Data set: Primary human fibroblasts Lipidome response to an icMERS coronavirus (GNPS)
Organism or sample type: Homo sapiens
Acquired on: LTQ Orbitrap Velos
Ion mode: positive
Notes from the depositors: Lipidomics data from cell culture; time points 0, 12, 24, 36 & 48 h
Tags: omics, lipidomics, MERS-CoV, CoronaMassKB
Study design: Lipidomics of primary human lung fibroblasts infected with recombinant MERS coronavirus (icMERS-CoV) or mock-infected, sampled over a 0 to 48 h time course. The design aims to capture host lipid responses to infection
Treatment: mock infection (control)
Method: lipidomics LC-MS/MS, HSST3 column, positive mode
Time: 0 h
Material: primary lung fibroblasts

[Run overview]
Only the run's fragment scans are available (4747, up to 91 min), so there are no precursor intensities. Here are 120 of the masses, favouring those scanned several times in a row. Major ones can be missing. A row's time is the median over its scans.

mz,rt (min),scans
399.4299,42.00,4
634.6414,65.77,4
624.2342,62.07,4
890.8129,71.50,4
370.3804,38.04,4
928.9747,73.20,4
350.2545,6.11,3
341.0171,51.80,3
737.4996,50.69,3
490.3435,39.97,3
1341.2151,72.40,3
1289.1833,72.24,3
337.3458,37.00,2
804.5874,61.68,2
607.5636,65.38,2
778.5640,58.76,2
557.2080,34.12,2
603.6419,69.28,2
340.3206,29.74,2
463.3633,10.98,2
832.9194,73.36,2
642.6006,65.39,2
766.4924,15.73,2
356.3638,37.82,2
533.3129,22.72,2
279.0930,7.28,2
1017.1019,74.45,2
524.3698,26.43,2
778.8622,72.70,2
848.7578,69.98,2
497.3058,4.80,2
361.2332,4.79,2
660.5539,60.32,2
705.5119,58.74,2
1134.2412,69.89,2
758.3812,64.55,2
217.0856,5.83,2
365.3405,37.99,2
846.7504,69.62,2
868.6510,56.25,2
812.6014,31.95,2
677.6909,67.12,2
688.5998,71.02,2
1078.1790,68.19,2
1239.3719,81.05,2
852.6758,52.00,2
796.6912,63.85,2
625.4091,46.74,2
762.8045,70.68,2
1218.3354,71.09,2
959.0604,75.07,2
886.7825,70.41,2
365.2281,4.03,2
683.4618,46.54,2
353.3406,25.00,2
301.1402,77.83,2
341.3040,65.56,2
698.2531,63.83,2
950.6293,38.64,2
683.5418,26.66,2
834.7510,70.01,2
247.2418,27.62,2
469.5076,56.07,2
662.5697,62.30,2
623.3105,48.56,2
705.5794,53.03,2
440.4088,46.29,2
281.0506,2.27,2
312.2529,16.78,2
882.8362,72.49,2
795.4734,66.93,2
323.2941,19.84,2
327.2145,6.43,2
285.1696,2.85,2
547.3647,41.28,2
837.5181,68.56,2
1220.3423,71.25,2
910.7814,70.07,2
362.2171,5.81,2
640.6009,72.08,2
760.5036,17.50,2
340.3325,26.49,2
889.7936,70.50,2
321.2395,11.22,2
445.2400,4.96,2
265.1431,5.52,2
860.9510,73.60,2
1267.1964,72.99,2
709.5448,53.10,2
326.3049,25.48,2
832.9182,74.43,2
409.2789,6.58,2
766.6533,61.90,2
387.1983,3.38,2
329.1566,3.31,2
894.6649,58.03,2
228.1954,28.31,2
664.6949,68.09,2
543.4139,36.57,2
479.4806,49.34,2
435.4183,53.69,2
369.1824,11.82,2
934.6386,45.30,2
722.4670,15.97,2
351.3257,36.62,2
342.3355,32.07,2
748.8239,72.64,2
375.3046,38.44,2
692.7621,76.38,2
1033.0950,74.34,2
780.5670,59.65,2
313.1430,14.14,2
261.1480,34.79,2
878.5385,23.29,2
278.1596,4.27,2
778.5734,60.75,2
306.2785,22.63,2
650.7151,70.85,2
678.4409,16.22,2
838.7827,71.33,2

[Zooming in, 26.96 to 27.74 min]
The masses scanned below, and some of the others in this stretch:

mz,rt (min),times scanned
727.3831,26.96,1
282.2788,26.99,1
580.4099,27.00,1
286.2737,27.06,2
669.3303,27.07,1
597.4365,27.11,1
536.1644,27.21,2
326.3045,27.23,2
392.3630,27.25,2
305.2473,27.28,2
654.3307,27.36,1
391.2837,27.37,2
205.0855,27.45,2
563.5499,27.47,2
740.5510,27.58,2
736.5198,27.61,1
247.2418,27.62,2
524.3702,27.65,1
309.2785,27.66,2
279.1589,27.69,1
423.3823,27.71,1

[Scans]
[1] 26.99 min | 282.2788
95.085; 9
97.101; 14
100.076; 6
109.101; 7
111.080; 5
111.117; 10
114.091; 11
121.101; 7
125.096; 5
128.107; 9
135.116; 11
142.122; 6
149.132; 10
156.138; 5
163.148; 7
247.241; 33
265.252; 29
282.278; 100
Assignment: [M+H]+ of FA 18:1 amide, C18H35NO; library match, given at the level the spectrum supports. Compound class: fatty acid amide.
Peaks:
  95.085 C7H11+
  97.101 C7H13+
  100.076 C5H10NO+
  109.101 C8H13+
  111.080 C7H11O+
  111.117 C8H15+
  114.091 C6H12NO+
  121.101 C9H13+
  125.096 C8H13O+
  128.107 C7H14NO+
  135.116 C10H15+
  142.122 C8H16NO+
  149.132 C11H17+
  156.138 C9H18NO+
  247.241 C18H31+
  265.252 C18H33O+
  282.278 C18H36NO+ precursor

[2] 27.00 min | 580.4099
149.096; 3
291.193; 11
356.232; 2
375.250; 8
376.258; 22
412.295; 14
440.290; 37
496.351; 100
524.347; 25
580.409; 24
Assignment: Best ion formula, uncertain: C35H54N3O4+. Estimated probability 0.61.
Peaks:
  375.250 C23H35O4+
  376.258 C21H34N3O3+
  412.295 C25H38N3O2+
  440.290 C26H38N3O3+
  496.351 C30H46N3O3+
  524.347 C31H46N3O4+
  580.409 C35H54N3O4+ precursor

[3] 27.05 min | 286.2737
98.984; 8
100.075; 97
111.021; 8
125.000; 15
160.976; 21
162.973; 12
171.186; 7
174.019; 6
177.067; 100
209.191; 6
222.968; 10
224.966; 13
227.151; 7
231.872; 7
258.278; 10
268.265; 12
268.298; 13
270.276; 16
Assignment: Likely formula C17H35NO2 ([M+H]+, ion C17H36NO2+).

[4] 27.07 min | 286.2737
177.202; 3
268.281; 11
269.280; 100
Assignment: Composition C17H36NO2+; not identified further. Some main peaks are unassigned, so the spectrum may be mixed.

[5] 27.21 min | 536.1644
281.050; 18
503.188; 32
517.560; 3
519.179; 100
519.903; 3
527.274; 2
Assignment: Likely siloxane background ion. A better scan would help confirm this. Estimated probability 0.93.

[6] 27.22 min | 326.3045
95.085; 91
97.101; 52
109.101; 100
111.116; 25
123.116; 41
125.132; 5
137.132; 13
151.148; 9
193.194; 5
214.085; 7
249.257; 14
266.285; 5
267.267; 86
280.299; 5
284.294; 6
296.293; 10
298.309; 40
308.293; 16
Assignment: Likely formula C20H39NO2 ([M+H]+, ion C20H40NO2+). Estimated probability 0.96.
Candidates for C20H39NO2 [M+H]+, with the chance of each:
  N-(2-oxoethyl)octadecanamide, CCCCCCCCCCCCCCCCCC(=O)NCC=O 0.20
  something else 0.80
Peaks:
  95.085 C7H11+
  97.101 C7H13+
  109.101 C8H13+
  111.116 C8H15+
  123.116 C9H15+
  125.132 C9H17+
  137.132 C10H17+
  151.148 C11H19+
  193.194 C14H25+
  249.257 C18H33+
  266.285 C18H36N+
  267.267 C18H35O+
  280.299 C19H38N+
  284.294 C18H38NO+
  296.293 C19H38NO+
  298.309 C19H40NO+
  308.293 C20H38NO+

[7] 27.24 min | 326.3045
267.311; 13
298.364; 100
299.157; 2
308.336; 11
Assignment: Composition C20H40NO2+; not identified further. Some main peaks are unassigned, so the spectrum may be mixed.

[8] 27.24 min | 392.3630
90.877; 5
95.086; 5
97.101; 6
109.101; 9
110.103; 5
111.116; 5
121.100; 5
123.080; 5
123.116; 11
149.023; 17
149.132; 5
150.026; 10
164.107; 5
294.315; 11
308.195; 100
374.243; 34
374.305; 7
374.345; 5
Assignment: Fragments with one fitting formula: 164.107 C10H14NO+, 123.116 C9H15+, 109.101 C8H13+, 97.101 C7H13+.

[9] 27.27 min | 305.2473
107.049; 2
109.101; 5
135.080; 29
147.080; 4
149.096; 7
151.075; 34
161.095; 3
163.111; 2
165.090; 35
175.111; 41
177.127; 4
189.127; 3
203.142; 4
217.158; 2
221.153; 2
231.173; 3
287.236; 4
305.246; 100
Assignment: Composition C20H33O2+; not identified further. Estimated probability 1.00.
Peaks:
  107.049 C7H7O+
  109.101 C8H13+
  135.080 C9H11O+
  147.080 C10H11O+
  149.096 C10H13O+
  151.075 C9H11O2+
  161.095 C11H13O+
  163.111 C11H15O+
  165.090 C10H13O2+
  175.111 C12H15O+
  177.127 C12H17O+
  189.127 C13H17O+
  203.142 C14H19O+
  217.158 C15H21O+
  221.153 C14H21O2+
  231.173 C16H23O+
  287.236 C20H31O+
  305.246 C20H33O2+ precursor

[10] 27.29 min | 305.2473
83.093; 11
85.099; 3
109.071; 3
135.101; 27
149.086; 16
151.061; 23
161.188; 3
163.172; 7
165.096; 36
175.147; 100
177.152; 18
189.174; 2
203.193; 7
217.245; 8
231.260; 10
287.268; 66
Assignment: Best ion formula, uncertain: C20H33O2+. Some main peaks are unassigned, so the spectrum may be mixed.

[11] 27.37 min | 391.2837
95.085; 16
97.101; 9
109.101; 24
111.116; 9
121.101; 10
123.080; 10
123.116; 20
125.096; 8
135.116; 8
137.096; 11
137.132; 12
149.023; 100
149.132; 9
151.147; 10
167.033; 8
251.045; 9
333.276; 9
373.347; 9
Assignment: Best ion formula, uncertain: C24H39O4+. Estimated probability 0.86. Likely class: Benzene and substituted derivatives.
Peaks:
  95.085 C7H11+
  97.101 C7H13+
  109.101 C8H13+
  111.116 C8H15+
  121.101 C9H13+
  123.080 C8H11O+
  123.116 C9H15+
  125.096 C8H13O+
  135.116 C10H15+
  137.096 C9H13O+
  137.132 C10H17+
  149.023 C8H5O3+
  149.132 C11H17+
  151.147 C11H19+
  167.033 C8H7O4+
  333.276 C22H37O2+

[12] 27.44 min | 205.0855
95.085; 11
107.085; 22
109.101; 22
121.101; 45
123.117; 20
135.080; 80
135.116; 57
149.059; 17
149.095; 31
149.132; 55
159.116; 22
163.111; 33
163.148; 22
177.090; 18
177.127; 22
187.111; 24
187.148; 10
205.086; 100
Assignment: Composition C12H13O3+; not identified further.

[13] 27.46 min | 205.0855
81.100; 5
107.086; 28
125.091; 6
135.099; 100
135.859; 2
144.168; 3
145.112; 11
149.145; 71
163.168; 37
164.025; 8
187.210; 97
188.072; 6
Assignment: Composition C12H13O3+; not identified further. A better scan would help confirm this. Some main peaks are unassigned, so the spectrum may be mixed.

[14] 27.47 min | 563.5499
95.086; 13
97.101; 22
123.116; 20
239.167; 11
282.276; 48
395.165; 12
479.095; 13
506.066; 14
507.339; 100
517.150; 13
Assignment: Best ion formula, uncertain: C36H71N2O2+. A better scan would help confirm this.

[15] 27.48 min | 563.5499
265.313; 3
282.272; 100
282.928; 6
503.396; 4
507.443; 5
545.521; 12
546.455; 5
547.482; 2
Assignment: Best ion formula, uncertain: C36H71N2O2+. Some main peaks are unassigned, so the spectrum may be mixed.

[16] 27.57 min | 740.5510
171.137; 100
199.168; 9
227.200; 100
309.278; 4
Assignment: [M+NH4]+ of C38H74O12; a weak lead is CCCCCCCCCCCC(=O)OCCOCCOCCOCCOCCOCCOCCOCCOCCOC(=O)CCCCCCC or something close to it. Estimated probability 0.50.
Peaks:
  171.137 C10H19O2+
  199.168 C12H23O2+
  227.200 C14H27O2+
  309.278 C20H37O2+

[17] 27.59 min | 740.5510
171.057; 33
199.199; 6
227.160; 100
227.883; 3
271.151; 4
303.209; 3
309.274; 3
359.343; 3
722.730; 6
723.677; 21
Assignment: Composition C38H78NO12+; not identified further. A better scan would help confirm this. Some main peaks are unassigned, so the spectrum may be mixed.

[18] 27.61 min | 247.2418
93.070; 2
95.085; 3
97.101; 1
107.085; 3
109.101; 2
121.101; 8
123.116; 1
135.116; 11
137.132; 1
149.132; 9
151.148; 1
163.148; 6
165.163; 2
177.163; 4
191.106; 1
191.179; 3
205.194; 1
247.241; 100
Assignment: Composition C18H31+; not identified further. Estimated probability 1.00.
Peaks:
  93.070 C7H9+
  95.085 C7H11+
  97.101 C7H13+
  107.085 C8H11+
  109.101 C8H13+
  121.101 C9H13+
  123.116 C9H15+
  135.116 C10H15+
  137.132 C10H17+
  149.132 C11H17+
  151.148 C11H19+
  163.148 C12H19+
  165.163 C12H21+
  177.163 C13H21+
  191.179 C14H23+
  205.194 C15H25+
  247.241 C18H31+ precursor

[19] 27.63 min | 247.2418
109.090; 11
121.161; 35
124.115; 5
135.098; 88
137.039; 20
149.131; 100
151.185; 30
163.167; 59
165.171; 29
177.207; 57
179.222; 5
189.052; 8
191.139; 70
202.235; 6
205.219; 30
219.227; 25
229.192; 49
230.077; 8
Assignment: Best ion formula, uncertain: C18H31+. Some main peaks are unassigned, so the spectrum may be mixed.

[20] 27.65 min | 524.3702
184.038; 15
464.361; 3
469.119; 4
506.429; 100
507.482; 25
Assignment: Composition C26H55NO7P+; not identified further. Some main peaks are unassigned, so the spectrum may be mixed.

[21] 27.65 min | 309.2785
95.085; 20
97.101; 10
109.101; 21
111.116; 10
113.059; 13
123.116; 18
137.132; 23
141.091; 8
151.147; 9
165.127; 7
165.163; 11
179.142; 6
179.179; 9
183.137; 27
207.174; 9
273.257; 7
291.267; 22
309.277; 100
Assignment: Composition C20H37O2+; not identified further. Estimated probability 1.00.
Peaks:
  95.085 C7H11+
  97.101 C7H13+
  109.101 C8H13+
  111.116 C8H15+
  113.059 C6H9O2+
  123.116 C9H15+
  137.132 C10H17+
  141.091 C8H13O2+
  151.147 C11H19+
  165.127 C11H17O+
  165.163 C12H21+
  179.142 C12H19O+
  179.179 C13H23+
  183.137 C11H19O2+
  207.174 C14H23O+
  273.257 C20H33+
  291.267 C20H35O+
  309.277 C20H37O2+ precursor

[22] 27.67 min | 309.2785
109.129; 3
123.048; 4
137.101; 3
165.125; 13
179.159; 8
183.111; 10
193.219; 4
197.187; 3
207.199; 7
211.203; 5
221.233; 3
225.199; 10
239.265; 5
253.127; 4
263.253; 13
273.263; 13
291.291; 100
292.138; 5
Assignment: Composition C20H37O2+; not identified further. A better scan would help confirm this. Some main peaks are unassigned, so the spectrum may be mixed.

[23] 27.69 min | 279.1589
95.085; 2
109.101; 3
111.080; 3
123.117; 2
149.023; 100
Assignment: [M+H]+ of C16H22O4; a weak lead is Dibutyl phthalate, CCCCOC(=O)c1ccccc1C(=O)OCCCC or something close to it. Estimated probability 0.51.
Peaks:
  149.023 C8H5O3+

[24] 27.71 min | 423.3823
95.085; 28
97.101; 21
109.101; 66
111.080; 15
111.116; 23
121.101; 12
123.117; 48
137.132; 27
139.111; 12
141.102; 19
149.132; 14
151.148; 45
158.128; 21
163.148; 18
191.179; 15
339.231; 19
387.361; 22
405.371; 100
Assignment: Composition C27H51O3+; not identified further. Estimated probability 0.93.
Peaks:
  95.085 C7H11+
  97.101 C7H13+
  109.101 C8H13+
  111.080 C7H11O+
  111.116 C8H15+
  121.101 C9H13+
  123.117 C9H15+
  137.132 C10H17+
  139.111 C9H15O+
  149.132 C11H17+
  151.148 C11H19+
  163.148 C12H19+
  191.179 C14H23+
  387.361 C27H47O+
  405.371 C27H49O2+

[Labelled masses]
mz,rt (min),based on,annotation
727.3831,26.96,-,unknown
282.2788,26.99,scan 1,"putatively FA 18:1 amide, C18H35NO [M+H]+, usually a lab contaminant"
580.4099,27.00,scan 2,tentatively C35H54N3O4+
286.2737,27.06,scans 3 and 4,probably C17H35NO2 [M+H]+
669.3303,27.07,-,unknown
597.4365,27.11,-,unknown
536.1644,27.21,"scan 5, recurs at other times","probably a siloxane background ion (perhaps background, or a peak's tail)"
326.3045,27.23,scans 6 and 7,probably C20H39NO2 [M+H]+
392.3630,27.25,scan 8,unknown
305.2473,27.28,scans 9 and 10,C20H33O2+
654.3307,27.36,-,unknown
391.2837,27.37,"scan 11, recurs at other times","tentatively C24H39O4+ (perhaps background, or a peak's tail)"
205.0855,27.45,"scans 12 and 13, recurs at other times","probably C12H13O3+ (perhaps background, or a peak's tail)"
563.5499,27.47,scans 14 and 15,tentatively C36H71N2O2+
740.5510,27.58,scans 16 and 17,"tentatively CCCCCCCCCCCC(=O)OCCOCCOCCOCCOCCOCCOCCOCCOCCOC(=O)CCCCCCC or an isomer, C38H74O12 [M+NH4]+, usually a lab contaminant"
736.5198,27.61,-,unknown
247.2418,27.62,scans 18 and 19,C18H31+
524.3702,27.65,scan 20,probably C26H55NO7P+ (the spectrum may be mixed)
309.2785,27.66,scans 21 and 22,C20H37O2+
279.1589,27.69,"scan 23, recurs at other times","tentatively Dibutyl phthalate or an isomer, C16H22O4 [M+H]+, usually a lab contaminant (perhaps background, or a peak's tail)"
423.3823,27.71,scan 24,C27H51O3+